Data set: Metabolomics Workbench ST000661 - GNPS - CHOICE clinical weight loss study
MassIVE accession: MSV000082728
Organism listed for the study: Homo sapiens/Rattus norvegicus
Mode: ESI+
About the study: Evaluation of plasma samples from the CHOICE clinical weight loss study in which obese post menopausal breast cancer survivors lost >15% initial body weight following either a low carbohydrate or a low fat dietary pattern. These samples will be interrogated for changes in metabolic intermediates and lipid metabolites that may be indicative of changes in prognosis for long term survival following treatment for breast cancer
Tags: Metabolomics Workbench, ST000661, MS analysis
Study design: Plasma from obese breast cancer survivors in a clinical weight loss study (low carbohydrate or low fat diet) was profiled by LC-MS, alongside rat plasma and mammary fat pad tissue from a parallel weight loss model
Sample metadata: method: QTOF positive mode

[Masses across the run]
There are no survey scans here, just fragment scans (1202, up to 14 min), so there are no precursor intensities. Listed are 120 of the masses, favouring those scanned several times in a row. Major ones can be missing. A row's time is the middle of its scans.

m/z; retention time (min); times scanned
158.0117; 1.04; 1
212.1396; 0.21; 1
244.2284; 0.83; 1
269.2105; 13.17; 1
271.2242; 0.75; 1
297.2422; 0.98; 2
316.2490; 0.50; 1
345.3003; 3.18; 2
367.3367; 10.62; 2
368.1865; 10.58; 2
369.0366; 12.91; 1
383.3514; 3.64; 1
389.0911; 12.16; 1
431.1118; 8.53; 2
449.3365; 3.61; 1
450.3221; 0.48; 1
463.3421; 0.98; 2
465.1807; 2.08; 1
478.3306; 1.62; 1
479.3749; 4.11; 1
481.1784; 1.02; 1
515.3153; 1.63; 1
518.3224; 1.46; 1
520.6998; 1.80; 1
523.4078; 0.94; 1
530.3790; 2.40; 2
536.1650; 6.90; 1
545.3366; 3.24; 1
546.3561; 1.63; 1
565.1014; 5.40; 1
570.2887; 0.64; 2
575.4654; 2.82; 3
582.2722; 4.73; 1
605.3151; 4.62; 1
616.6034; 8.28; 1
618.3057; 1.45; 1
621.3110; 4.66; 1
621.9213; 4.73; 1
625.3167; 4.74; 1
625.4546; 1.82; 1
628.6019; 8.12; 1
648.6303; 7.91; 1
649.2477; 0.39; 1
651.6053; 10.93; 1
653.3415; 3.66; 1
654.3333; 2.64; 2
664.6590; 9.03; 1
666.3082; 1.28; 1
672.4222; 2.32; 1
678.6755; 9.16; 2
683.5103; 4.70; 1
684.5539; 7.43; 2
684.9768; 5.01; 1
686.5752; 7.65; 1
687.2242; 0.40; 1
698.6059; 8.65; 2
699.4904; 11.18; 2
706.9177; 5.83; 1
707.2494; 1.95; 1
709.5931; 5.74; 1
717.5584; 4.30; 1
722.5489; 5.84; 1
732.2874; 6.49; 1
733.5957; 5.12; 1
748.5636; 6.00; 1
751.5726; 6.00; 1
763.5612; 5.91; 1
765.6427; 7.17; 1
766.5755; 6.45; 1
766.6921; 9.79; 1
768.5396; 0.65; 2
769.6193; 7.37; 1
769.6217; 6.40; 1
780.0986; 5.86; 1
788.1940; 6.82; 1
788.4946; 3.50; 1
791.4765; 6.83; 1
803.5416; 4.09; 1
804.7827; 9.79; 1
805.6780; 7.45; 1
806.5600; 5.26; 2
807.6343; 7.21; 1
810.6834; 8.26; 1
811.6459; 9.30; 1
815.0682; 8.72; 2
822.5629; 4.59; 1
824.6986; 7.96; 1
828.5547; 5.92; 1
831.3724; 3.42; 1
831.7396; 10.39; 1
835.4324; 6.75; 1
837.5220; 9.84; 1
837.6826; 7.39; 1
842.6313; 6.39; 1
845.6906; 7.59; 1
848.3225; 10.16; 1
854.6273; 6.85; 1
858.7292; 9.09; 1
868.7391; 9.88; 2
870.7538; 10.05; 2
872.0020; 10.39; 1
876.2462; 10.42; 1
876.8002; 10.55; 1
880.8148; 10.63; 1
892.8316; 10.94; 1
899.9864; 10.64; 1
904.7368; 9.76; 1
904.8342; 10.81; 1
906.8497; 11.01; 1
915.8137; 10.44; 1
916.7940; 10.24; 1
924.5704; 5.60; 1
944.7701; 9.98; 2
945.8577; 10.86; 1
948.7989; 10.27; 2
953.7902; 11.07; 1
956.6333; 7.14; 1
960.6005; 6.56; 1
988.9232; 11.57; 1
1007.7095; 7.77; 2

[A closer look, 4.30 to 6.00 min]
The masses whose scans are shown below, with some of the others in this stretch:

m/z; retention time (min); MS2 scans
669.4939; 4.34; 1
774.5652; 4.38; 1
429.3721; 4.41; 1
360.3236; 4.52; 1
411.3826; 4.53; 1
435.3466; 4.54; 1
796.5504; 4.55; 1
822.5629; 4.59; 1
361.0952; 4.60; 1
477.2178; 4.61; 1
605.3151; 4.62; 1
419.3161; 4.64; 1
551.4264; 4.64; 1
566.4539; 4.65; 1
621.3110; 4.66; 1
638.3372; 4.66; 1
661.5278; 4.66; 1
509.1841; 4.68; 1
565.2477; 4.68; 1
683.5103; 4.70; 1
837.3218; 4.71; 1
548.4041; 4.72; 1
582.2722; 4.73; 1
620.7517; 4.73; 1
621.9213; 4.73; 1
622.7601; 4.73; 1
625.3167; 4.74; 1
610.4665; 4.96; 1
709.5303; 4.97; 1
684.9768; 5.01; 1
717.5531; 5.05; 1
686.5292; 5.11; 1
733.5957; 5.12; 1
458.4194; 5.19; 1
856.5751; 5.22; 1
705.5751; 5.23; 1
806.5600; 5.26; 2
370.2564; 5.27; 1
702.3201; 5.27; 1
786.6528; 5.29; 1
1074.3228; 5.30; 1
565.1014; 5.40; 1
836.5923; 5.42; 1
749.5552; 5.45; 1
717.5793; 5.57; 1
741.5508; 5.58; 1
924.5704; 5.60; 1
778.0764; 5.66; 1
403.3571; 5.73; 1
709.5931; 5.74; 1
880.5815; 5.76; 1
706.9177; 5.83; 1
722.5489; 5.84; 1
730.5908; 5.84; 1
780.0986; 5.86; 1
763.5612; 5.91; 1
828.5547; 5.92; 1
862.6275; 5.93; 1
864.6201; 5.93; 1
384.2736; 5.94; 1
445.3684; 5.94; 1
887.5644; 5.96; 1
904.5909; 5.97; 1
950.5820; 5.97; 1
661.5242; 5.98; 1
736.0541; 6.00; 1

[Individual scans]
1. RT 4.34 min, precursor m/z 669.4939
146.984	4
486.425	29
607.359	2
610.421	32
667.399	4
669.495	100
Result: Tentatively the lipid SM 30:1;O2 (C35H71N2O6P, [M+Na]+). (p = 0.68).
Peak assignments: 146.984 C4H4O4P+; 610.421 C32H62NNaO6P+ (C3H9N lost); 669.495 precursor

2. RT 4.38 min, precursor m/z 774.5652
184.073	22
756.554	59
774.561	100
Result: Likely the lipid PC 34:2;O (C42H80NO9P, [M+H]+). (p = 0.75).
Peak assignments: 184.073 C5H15NO4P+; 756.554 C42H79NO8P+ (H2O lost); 774.561 precursor

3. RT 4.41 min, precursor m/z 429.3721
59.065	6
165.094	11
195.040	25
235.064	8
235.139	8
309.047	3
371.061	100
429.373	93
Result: The ion is C29H49O2+. This scan alone may not settle the call. Some main peaks are unassigned, so the spectrum may be mixed.

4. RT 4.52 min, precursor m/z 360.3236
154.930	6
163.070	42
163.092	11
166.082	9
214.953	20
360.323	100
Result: The ion is C22H43NNaO+. This ion alone may not settle the call.

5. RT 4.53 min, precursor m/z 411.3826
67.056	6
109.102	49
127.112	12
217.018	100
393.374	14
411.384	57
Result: Best ion formula, uncertain: C26H51O3+.

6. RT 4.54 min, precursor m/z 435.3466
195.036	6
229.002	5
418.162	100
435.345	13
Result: The ion is C27H47O4+. This scan alone may not settle the call. Some main peaks are unassigned, so the spectrum may be mixed.

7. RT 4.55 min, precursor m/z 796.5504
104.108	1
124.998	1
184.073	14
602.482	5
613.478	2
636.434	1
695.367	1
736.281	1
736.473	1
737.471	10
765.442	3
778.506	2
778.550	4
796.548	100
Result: Likely formula C44H78NO9P ([M+H]+, ion C44H79NO9P+). This scan alone may not settle the call. (p = 0.71).
Peak assignments: 104.108 C5H14NO+; 184.073 C5H15NO4P+; 602.482 C37H64NO5+; 796.548 precursor

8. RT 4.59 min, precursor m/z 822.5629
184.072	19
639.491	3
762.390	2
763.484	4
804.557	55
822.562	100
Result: Likely the lipid PC 38:6;O (C46H80NO9P, [M+H]+). (p = 0.83).
Peak assignments: 639.491 C41H68O3P+; 804.557 C46H79NO8P+ (H2O lost); 822.562 precursor

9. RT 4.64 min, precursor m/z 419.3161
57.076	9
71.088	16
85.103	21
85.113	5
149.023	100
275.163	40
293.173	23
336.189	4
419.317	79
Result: The ion is C26H43O4+. This scan alone may not settle the call.

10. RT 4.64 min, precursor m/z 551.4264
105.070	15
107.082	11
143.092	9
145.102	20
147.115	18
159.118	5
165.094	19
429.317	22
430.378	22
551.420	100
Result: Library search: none. Formula: undetermined. Small ions: 159.118 C12H15+, 145.102 C11H13+, 105.070 C8H9+.

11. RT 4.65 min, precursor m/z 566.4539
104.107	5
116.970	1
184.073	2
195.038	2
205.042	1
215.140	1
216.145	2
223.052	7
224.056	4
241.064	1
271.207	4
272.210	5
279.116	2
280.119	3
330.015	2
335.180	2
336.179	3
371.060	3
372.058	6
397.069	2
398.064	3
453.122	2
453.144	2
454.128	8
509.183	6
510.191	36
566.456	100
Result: Best ion formula, uncertain: C30H65NO6P+.

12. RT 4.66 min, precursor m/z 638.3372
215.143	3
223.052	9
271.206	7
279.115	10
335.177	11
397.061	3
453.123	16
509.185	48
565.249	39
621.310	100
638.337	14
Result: Best ion formula, uncertain: C33H54NO7P2+. (p = 0.59).
Peak assignments: 223.052 C11H12O3P+; 271.206 C19H27O+; 279.115 C15H20O3P+; 453.123 C21H27O7P2+; 509.185 C25H35O7P2+; 565.249 C29H43O7P2+ (C4H11N lost); 621.310 C33H51O7P2+ (NH3 lost); 638.337 precursor
Candidates for C33H50O7P2 [M+NH4]+, with the chance of each: CC(C)(C)c1ccc(OP2OCC3(CO2)COP(=O)(Oc2ccc(C(C)(C)C)cc2C(C)(C)C)OC3)c(C(C)(C)C)c1: 0.39; none of these: 0.61

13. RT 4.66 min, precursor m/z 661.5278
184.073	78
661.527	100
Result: [M+H]+ of SM 31:1;O2, C36H73N2O6P (rule-based lipid annotation).
Peak assignments: 184.073 C5H15NO4P+; 661.527 precursor

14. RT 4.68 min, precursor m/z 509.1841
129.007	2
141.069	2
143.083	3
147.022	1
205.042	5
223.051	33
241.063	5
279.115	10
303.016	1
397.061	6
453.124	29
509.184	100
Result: Reads as metal adduct ion. (p = 0.66)

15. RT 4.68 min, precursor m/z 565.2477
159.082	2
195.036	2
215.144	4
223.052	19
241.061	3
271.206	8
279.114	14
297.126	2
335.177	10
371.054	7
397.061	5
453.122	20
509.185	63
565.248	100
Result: Best ion formula, uncertain: C29H43O7P2+. (p = 0.58).
Peak assignments: 215.144 C15H19O+; 223.052 C11H12O3P+; 241.061 C11H14O4P+; 271.206 C19H27O+; 397.061 C17H19O7P2+; 453.122 C21H27O7P2+; 509.185 C25H35O7P2+ (C4H8 lost); 565.248 precursor

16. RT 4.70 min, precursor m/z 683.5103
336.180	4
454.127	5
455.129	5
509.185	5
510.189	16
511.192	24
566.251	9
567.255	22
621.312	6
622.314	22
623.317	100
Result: Elutes with scan 13, and the two masses fit one molecule, C36H73N2O6P, as [M+H]+ there and [M+Na]+ here. So this ion is probably C36H73N2NaO6P+.

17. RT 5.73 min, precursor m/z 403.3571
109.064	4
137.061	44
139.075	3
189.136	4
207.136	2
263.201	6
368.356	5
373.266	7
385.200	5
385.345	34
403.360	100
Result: Tentatively delta-Tocopherol, Cc1cc(O)cc2c1OC(C)(CCCC(C)CCCC(C)CCCC(C)C)CC2 or a related isomer (C27H46O2, [M+H]+). This scan alone may not settle the call. (p = 0.56).
Peak assignments: 109.064 C7H9O+; 137.061 C8H9O2+; 139.075 C8H11O2+; 263.201 C17H27O2+; 385.345 C27H45O+ (H2O lost); 403.360 precursor
Candidates for C27H46O2 [M+H]+, with the chance of each: delta-Tocopherol, Cc1cc(O)cc2c1OC(C)(CCCC(C)CCCC(C)CCCC(C)C)CC2: 0.38; CC1=CC(=O)C=C(CCC(C)CCCC(C)CCCC(C)CCCC(C)C)C1=O (in silico): 0.05; CC(=CCc1cc(O)c(C)cc1O)CCCC(C)CCCC(C)CCCC(C)C: 0.03; Cc1c(O)ccc2c1CCC(C)(CCCC(C)CCCC(C)CCCC(C)C)O2: 0.03; Cc1cc(O)cc2c1OC(C)C(CCCC(C)CCCC(C)CCCC(C)C)C2: 0.03; none of these: 0.48

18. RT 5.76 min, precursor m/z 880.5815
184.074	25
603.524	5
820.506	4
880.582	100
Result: Tentatively the lipid PC 44:11 (C52H82NO8P, [M+H]+). (p = 0.53).
Peak assignments: 184.074 C5H15NO4P+; 820.506 C49H73O8P+•; 880.582 precursor

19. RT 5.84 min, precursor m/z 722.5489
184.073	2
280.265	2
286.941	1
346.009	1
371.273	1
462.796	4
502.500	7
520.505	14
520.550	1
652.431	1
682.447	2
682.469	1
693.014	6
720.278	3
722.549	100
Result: Best ion formula, uncertain: C42H77NO6P+. This scan alone may not settle the call.

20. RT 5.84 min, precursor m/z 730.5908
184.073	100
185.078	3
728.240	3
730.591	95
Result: Tentatively the lipid SM 36:2;O2 (C41H81N2O6P, [M+H]+). The selected precursor is its M+1 isotope peak. (p = 0.50)

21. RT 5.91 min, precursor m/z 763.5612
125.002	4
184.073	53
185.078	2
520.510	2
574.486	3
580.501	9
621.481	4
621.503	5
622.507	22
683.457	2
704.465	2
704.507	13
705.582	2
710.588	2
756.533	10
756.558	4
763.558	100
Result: Likely the lipid PC 32:2;O (C40H76NO9P, [M+NH4]+). (p = 0.73).
Peak assignments: 184.073 C5H15NO4P+; 520.510 C34H66NO2+; 622.507 C37H68NO6+; 763.558 precursor

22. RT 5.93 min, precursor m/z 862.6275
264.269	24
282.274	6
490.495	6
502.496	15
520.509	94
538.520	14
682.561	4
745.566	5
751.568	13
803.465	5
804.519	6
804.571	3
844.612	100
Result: Tentatively the lipid Hex2Cer 34:1;O2 (C46H87NO13, [M+H]+). (p = 0.66).
Peak assignments: 264.269 C18H34N+; 520.509 C34H66NO2+; 538.520 C34H68NO3+; 682.561 C40H76NO7+; 745.566 C45H77O8+; 844.612 C46H86NO12+ (H2O lost)

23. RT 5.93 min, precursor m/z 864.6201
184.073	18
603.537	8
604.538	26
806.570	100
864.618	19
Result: Best ion formula, uncertain: C46H88NO13+. The selected precursor is its M+2 isotope peak.

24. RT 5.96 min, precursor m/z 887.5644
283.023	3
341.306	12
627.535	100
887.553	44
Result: Tentatively the lipid PI 38:4 (C47H83O13P, [M+H]+). (p = 0.60).
Peak assignments: 341.306 C21H41O3+; 627.535 C41H71O4+

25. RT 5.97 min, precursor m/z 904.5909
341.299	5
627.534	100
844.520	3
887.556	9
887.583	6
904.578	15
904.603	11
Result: Appears at about the same time as scan 24, and the two masses fit one molecule, C47H83O13P, as [M+H]+ there and [M+NH4]+ here. Level 3: PI 38:4 | C47H83O13P | [M+NH4]+.
Peak assignments: 627.534 C41H71O4+; 904.603 precursor

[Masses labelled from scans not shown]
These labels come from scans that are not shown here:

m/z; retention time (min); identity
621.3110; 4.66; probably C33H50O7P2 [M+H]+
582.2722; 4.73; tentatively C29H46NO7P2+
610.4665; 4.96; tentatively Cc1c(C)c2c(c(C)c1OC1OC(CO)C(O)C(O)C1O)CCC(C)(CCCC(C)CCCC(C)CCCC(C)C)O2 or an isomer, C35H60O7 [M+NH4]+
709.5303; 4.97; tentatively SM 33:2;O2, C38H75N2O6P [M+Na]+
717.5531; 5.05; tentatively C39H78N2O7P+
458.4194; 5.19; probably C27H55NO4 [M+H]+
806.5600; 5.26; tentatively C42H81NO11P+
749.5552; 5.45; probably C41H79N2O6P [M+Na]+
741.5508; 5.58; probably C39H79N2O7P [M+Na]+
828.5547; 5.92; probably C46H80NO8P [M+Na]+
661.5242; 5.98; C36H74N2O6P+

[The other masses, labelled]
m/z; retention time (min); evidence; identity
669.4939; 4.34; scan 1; tentatively SM 30:1;O2, C35H71N2O6P [M+Na]+
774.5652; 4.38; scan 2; likely PC 34:2;O, C42H80NO9P [M+H]+
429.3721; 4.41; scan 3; probably C29H49O2+ (the spectrum may be mixed)
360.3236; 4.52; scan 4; probably C22H43NNaO+
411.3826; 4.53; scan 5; tentatively C26H51O3+
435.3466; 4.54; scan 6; probably C27H47O4+ (the spectrum may be mixed)
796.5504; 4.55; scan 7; probably C44H78NO9P [M+H]+
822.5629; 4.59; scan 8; likely PC 38:6;O, C46H80NO9P [M+H]+
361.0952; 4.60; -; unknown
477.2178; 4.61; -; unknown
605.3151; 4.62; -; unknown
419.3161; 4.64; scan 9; probably C26H43O4+
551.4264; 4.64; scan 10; unknown
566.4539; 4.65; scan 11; tentatively C30H65NO6P+
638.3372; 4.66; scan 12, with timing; probably [M+NH4]+ of the molecule that gives 621.3110 (C33H50O7P2)
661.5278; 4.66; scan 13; SM 31:1;O2, C36H73N2O6P [M+H]+
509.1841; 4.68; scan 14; probably a metal adduct ion
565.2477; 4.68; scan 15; tentatively C29H43O7P2+
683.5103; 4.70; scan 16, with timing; probably [M+Na]+ of the molecule that gives 661.5278 (SM 31:1;O2)
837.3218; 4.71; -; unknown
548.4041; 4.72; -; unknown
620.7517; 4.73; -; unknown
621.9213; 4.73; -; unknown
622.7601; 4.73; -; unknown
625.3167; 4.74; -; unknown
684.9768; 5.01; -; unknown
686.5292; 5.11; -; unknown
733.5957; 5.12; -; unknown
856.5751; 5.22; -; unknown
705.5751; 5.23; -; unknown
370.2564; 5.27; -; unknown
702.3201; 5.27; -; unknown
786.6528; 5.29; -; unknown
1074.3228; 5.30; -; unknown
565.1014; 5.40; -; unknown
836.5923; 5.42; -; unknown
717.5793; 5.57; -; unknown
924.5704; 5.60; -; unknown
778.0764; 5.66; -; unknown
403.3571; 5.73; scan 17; tentatively delta-Tocopherol or an isomer, C27H46O2 [M+H]+
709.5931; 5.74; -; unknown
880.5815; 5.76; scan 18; tentatively PC 44:11, C52H82NO8P [M+H]+
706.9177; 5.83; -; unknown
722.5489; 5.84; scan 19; tentatively C42H77NO6P+
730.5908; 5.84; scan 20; perhaps an isotope peak of C41H82N2O6P+
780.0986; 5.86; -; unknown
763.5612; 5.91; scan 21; likely PC 32:2;O, C40H76NO9P [M+NH4]+
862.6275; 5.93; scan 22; tentatively Hex2Cer 34:1;O2, C46H87NO13 [M+H]+
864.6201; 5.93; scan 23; perhaps an isotope peak of C46H88NO13+
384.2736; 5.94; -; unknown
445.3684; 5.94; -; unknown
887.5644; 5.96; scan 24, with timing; probably [M+H]+ of the molecule that gives 904.5909 (PI 38:4)
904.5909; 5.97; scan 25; PI 38:4, C47H83O13P [M+NH4]+
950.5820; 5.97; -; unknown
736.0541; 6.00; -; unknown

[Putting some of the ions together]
- At 4.66 min, 2 masses probably come from one molecule, C33H50O7P2: 621.3110 [M+H]+ and 638.3372 [M+NH4]+.
- At 4.66 min, 2 masses probably come from one molecule, SM 31:1;O2 (C36H73N2O6P): 661.5278 [M+H]+ and 683.5103 [M+Na]+.
- At 5.97 min, 2 masses probably come from one molecule, PI 38:4 (C47H83O13P): 904.5909 [M+NH4]+ and 887.5644 [M+H]+.